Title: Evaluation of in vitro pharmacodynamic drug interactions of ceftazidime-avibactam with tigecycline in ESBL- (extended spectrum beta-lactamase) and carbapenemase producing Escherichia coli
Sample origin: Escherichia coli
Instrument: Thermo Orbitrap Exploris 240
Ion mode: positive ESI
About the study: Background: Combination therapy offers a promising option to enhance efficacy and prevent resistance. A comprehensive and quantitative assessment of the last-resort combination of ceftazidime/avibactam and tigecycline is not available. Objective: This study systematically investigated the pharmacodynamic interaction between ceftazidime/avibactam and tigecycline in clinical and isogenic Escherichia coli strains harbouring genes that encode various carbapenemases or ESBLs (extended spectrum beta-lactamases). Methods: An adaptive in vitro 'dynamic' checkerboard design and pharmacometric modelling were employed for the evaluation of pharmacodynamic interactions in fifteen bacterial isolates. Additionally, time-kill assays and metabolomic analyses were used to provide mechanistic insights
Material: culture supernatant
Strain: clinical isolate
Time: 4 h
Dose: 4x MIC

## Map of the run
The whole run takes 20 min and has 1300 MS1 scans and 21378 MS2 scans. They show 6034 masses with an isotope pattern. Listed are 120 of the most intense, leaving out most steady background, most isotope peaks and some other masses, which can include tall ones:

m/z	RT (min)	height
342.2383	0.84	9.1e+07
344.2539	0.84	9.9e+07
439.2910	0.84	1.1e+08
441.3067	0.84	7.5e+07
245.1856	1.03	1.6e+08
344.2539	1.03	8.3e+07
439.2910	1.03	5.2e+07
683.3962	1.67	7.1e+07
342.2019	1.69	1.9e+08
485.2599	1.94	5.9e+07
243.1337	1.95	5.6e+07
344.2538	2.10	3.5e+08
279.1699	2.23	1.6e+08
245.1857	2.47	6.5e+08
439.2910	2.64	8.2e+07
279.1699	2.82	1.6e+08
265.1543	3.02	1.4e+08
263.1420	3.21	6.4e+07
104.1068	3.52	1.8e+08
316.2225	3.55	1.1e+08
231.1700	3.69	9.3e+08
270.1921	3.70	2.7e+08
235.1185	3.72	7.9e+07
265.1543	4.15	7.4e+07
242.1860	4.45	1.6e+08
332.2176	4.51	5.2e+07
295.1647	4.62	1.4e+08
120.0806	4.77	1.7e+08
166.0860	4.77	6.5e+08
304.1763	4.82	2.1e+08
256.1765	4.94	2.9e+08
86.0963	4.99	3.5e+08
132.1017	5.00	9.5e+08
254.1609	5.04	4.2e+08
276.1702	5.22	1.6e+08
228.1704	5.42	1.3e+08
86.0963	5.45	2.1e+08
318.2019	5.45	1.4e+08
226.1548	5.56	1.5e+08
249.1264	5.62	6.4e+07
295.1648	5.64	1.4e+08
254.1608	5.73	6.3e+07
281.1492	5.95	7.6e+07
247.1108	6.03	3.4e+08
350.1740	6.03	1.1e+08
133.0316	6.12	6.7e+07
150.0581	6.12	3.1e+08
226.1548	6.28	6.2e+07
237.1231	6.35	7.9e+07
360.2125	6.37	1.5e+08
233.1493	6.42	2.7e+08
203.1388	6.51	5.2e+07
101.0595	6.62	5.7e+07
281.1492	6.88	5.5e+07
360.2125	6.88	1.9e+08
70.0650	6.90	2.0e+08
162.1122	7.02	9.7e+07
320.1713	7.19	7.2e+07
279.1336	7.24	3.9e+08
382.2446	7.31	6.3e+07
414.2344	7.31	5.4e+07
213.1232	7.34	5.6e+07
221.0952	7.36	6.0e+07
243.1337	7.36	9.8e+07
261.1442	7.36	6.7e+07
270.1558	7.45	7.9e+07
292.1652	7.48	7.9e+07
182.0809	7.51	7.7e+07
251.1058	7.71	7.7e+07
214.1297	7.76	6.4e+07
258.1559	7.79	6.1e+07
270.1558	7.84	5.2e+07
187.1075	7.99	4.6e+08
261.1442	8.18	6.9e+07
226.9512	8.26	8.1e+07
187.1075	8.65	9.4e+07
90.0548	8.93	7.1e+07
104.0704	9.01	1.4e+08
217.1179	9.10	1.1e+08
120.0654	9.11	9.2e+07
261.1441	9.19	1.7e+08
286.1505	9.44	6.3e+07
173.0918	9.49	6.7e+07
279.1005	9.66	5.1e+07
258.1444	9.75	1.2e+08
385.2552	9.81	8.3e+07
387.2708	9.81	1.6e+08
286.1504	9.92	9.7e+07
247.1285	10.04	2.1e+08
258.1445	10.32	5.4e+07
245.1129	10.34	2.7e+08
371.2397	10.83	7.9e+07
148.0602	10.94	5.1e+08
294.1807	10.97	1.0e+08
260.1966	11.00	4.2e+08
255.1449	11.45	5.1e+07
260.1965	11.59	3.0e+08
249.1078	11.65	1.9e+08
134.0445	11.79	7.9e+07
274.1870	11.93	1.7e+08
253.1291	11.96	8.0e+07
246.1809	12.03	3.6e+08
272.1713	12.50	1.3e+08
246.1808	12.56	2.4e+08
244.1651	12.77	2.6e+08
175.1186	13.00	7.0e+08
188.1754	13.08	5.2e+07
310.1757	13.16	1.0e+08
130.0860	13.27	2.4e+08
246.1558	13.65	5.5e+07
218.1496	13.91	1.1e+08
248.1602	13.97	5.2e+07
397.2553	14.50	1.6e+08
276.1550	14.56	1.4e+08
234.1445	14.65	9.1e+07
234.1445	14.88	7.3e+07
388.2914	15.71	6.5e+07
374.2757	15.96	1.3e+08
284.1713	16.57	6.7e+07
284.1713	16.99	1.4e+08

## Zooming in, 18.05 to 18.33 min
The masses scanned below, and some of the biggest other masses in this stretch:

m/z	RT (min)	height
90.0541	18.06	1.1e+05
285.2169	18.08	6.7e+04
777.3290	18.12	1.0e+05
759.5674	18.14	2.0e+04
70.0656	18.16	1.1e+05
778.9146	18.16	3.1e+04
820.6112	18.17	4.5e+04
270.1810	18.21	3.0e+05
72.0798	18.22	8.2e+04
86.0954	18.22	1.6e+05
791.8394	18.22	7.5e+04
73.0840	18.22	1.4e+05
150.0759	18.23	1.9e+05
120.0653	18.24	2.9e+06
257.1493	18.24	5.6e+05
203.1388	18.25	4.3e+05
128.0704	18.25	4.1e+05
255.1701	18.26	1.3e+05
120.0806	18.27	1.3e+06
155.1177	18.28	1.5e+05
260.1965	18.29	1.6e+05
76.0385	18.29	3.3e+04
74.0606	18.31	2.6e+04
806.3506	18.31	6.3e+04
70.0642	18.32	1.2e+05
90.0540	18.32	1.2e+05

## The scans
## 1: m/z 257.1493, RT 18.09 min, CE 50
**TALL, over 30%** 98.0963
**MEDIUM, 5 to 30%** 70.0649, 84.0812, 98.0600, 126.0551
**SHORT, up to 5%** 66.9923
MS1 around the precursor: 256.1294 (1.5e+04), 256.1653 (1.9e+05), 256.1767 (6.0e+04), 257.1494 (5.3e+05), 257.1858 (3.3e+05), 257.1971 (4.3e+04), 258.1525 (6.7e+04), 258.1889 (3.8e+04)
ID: Ion C12H21N2O4+, likely [M+H]+ of C12H20N2O4; structure open. Class: Carboxylic acids and derivatives.
Peak formulas, by exact mass:
126.0551: C6H8NO2+ loss of C6H13NO2
98.0963: C6H12N+ loss of C6H9NO4
98.0600: C5H8NO+ loss of C7H13NO3
84.0812: C5H10N+ loss of C7H11NO4
70.0649: C4H8N+ loss of C8H13NO4
Possible structures for C12H20N2O4 [M+H]+ (probability):
CCC(C)C(NC(=O)CN1CCCC1=O)C(=O)O: 10%
CC(C)CC(NC(=O)C1CCCN1C=O)C(=O)O (in silico): 6%
CCC(C)C(NC(=O)C1CCCN1C=O)C(=O)O (in silico): 5%
CC(C)CC(NC(=O)CN1CCCC1=O)C(=O)O: 3%
none of these: 76%

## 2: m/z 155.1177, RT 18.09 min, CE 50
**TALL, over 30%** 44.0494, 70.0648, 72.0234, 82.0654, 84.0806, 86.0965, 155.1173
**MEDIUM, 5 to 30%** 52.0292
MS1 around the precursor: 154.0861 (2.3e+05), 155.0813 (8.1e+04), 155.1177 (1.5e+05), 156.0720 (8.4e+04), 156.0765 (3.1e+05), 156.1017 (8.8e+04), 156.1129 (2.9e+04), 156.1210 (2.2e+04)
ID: The ion is C8H15N2O+.
Peak formulas, by exact mass:
155.1173: C8H15N2O+ (precursor)
86.0965: C5H12N+ loss of C3H3NO
84.0806: C5H10N+ loss of C3H5NO
82.0654: C5H8N+ loss of C3H7NO
70.0648: C4H8N+ loss of C4H7NO
44.0494: C2H6N+ loss of C6H9NO

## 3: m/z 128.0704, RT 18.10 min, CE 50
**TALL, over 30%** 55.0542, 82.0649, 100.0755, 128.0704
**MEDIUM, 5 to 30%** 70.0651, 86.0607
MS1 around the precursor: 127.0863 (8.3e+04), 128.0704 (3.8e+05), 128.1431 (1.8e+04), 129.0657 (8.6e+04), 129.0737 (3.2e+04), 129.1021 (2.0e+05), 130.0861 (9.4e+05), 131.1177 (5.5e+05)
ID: The ion is C6H10NO2+.
Peak formulas, by exact mass:
128.0704: C6H10NO2+ (precursor)
100.0755: C5H10NO+ loss of CO
86.0607: C4H8NO+ loss of C2H2O
82.0649: C5H8N+ loss of CH2O2
70.0651: C4H8N+ loss of C2H2O2
55.0542: C4H7+ loss of C2H3NO2
Possible structures (probability):
O=C(O)C1=NCCCC1 as [M+H]+: 31%
Isoguvacine, O=C(O)C1=CCNCC1 as [M+H]+: 7%
O=C(O)C1CCC(O)CN1 as [M+H-H2O]+: 4%
4-Methylene-proline, C=C1CNC(C(=O)O)C1 as [M+H]+: 4%
none of these: 54%

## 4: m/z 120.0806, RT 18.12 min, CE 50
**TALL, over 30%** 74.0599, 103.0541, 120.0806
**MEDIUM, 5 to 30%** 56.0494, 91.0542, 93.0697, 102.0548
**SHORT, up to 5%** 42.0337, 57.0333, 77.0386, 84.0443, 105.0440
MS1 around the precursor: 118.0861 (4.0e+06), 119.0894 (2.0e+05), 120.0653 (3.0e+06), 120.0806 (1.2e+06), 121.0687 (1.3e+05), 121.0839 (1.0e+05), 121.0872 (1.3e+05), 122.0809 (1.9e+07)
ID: The ion is C8H10N+. Possibly formed in the source.
Peak formulas, by exact mass:
120.0806: C8H10N+ (precursor)
103.0541: C8H7+ loss of NH3
93.0697: C7H9+ loss of HCN
91.0542: C7H7+ loss of CH3N
77.0386: C6H5+ loss of C2H5N
56.0494: C3H6N+ loss of C5H4

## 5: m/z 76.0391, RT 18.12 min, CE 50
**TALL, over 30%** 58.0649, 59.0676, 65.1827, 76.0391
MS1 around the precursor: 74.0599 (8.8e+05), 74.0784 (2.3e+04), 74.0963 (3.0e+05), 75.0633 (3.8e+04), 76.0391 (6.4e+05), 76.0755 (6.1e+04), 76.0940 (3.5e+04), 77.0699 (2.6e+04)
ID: Ion formula probably C2H6NO2+.

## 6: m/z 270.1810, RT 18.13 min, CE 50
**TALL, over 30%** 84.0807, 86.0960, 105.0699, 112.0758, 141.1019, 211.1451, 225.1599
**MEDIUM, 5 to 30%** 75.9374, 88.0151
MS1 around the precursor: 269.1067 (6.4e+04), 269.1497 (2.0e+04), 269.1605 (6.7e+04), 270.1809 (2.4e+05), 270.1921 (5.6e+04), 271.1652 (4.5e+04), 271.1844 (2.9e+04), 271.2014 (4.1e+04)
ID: The ion is C13H24N3O3+. Class: Carboxylic acids and derivatives.
Peak formulas, by exact mass:
225.1599: C12H21N2O2+ loss of CH3NO
141.1019: C7H13N2O+ loss of C6H11NO2
112.0758: C6H10NO+ loss of C7H14N2O2
105.0699: C8H9+ loss of C5H15N3O3
86.0960: C5H12N+ loss of C8H12N2O3
84.0807: C5H10N+ loss of C8H14N2O3

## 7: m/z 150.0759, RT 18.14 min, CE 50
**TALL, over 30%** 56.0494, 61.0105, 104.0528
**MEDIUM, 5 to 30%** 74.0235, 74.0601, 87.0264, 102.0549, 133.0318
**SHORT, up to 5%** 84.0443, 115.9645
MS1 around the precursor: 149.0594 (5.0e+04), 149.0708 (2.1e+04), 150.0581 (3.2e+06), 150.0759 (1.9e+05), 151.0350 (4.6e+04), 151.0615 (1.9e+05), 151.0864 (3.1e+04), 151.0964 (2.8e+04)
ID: Ion C5H12NO4+, likely [M+H]+ of C5H11NO4; structure open. Some main peaks are unassigned, so the spectrum may be mixed. The spectrum may be mixed.

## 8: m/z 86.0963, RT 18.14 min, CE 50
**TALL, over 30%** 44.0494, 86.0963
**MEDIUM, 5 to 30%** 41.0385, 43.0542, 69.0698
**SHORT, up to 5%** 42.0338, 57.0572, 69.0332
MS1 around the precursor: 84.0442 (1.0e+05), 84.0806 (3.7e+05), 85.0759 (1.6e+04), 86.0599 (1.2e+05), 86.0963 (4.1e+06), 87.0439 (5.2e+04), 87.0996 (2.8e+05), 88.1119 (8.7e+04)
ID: The ion is C5H12N+. Possibly formed in the source.
Peak formulas, by exact mass:
86.0963: C5H12N+ (precursor)
69.0698: C5H9+ loss of NH3
44.0494: C2H6N+ loss of C3H6
43.0542: C3H7+ loss of C2H5N
42.0338: C2H4N+ loss of C3H8
41.0385: C3H5+ loss of C2H7N

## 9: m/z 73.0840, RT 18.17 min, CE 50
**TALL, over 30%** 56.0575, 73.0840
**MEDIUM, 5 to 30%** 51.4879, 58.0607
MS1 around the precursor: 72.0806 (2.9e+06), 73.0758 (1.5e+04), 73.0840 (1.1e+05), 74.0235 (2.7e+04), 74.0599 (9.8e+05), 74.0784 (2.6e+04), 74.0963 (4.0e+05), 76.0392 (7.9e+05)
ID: The ion is C4H10N+. What was isolated is the M+1 isotope of that ion.

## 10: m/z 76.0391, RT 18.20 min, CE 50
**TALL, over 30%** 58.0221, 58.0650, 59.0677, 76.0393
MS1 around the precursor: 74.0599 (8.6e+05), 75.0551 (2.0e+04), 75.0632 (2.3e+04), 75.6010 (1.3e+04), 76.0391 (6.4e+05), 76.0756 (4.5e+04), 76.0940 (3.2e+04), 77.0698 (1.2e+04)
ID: Ion formula probably C2H6NO2+. Some main peaks are unassigned, so the spectrum may be mixed.

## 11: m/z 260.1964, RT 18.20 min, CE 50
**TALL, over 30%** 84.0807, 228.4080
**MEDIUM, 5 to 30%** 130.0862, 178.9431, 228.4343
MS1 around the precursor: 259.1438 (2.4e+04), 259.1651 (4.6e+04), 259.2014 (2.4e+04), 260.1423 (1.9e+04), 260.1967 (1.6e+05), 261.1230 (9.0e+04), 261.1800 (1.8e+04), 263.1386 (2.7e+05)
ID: Ion formula probably C12H26N3O3+. Class: Carboxylic acids and derivatives.
Peak formulas, by exact mass:
130.0862: C6H12NO2+ loss of C6H14N2O
84.0807: C5H10N+ loss of C7H16N2O3
Possible structures for C12H25N3O3 [M+H]+ (probability):
H-Lys-Leu-OH, CC(C)CC(NC(=O)C(N)CCCCN)C(=O)O: 15%
none of these: 85%

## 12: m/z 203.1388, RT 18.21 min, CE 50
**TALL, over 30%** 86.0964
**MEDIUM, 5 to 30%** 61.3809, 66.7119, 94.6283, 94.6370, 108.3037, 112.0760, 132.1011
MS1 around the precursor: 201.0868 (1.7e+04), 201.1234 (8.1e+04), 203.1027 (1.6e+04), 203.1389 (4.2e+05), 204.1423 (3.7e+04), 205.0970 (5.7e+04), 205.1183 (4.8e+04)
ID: Ion C9H19N2O3+, likely [M+H]+ of C9H18N2O3; structure open. Class: Carboxylic acids and derivatives.
Peak formulas, by exact mass:
132.1011: C6H14NO2+ loss of C3H5NO
112.0760: C6H10NO+ loss of C3H9NO2
86.0964: C5H12N+ loss of C4H7NO3
Possible structures for C9H18N2O3 [M+H]+ (probability):
Ala-Leu, CC(C)CC(NC(=O)C(C)N)C(=O)O: 34%
Ala-Ile, CCC(C)C(NC(=O)C(C)N)C(=O)O: 4%
none of these: 62%

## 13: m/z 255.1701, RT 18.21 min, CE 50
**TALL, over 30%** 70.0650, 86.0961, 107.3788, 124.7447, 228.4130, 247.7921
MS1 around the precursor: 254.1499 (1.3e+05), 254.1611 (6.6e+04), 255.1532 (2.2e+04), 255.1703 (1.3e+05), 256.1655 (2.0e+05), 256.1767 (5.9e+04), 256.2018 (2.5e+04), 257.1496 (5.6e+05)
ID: Ion formula probably C13H23N2O3+. Some main peaks are unassigned, so the spectrum may be mixed.

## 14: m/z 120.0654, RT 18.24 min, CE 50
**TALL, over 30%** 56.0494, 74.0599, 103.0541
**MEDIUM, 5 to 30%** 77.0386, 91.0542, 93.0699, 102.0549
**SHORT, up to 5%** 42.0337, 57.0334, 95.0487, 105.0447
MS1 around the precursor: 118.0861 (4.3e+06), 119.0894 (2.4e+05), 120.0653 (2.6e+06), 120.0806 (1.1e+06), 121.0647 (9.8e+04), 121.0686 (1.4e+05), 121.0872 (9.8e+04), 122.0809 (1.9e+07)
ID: The ion is C4H10NO3+. Class: Carboxylic acids and derivatives.
Peak formulas, by exact mass:
102.0549: C4H8NO2+ loss of H2O
74.0599: C3H8NO+ loss of CH2O2
57.0334: C3H5O+ loss of CH5NO2
56.0494: C3H6N+ loss of CH2O2 + H2O

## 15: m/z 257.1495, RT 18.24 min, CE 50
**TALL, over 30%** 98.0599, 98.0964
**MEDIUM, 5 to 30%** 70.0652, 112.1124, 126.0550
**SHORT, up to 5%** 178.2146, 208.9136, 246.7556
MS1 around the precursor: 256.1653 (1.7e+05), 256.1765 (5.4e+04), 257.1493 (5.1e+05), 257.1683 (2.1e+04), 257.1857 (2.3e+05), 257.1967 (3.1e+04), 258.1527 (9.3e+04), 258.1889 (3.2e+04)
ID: Ion C12H21N2O4+, likely [M+H]+ of C12H20N2O4; structure open. Class: Carboxylic acids and derivatives.
Peak formulas, by exact mass:
126.0550: C6H8NO2+ loss of C6H13NO2
112.1124: C7H14N+ loss of C5H7NO4
98.0964: C6H12N+ loss of C6H9NO4
98.0599: C5H8NO+ loss of C7H13NO3
70.0652: C4H8N+ loss of C8H13NO4
Possible structures for C12H20N2O4 [M+H]+ (probability):
CCC(C)C(NC(=O)CN1CCCC1=O)C(=O)O: 10%
CC(C)CC(NC(=O)C1CCCN1C=O)C(=O)O (in silico): 6%
CCC(C)C(NC(=O)C1CCCN1C=O)C(=O)O (in silico): 5%
CC(C)CC(NC(=O)CN1CCCC1=O)C(=O)O: 3%
none of these: 76%

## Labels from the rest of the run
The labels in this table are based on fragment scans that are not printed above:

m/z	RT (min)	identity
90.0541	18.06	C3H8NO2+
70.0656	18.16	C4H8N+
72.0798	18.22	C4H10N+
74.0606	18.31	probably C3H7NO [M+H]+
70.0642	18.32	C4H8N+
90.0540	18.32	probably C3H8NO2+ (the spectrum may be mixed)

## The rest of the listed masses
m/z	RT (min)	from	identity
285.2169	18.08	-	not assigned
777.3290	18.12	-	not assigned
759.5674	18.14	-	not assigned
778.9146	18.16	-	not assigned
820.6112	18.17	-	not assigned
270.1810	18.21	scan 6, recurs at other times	C13H24N3O3+ (perhaps background, or a peak's tail)
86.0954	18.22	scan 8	C5H12N+
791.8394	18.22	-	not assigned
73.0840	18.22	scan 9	perhaps an isotope peak of C4H10N+
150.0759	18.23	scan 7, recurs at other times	probably C5H11NO4 [M+H]+ (the spectrum may be mixed) (perhaps background, or a peak's tail)
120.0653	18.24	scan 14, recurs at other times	C4H10NO3+ (perhaps background, or a peak's tail)
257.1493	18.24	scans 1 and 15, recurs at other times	probably C12H20N2O4 [M+H]+ (perhaps background, or a peak's tail)
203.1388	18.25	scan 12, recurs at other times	probably C9H18N2O3 [M+H]+ (perhaps background, or a peak's tail)
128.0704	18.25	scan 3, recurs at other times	C6H10NO2+ (perhaps background, or a peak's tail)
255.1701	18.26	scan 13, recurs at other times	tentatively C13H23N2O3+ (the spectrum may be mixed) (perhaps background, or a peak's tail)
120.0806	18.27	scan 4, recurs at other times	C8H10N+ (perhaps background, or a peak's tail)
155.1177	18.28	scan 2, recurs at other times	C8H15N2O+ (perhaps background, or a peak's tail)
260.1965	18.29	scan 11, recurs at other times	tentatively C12H26N3O3+ (perhaps background, or a peak's tail)
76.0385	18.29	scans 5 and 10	tentatively C2H6NO2+
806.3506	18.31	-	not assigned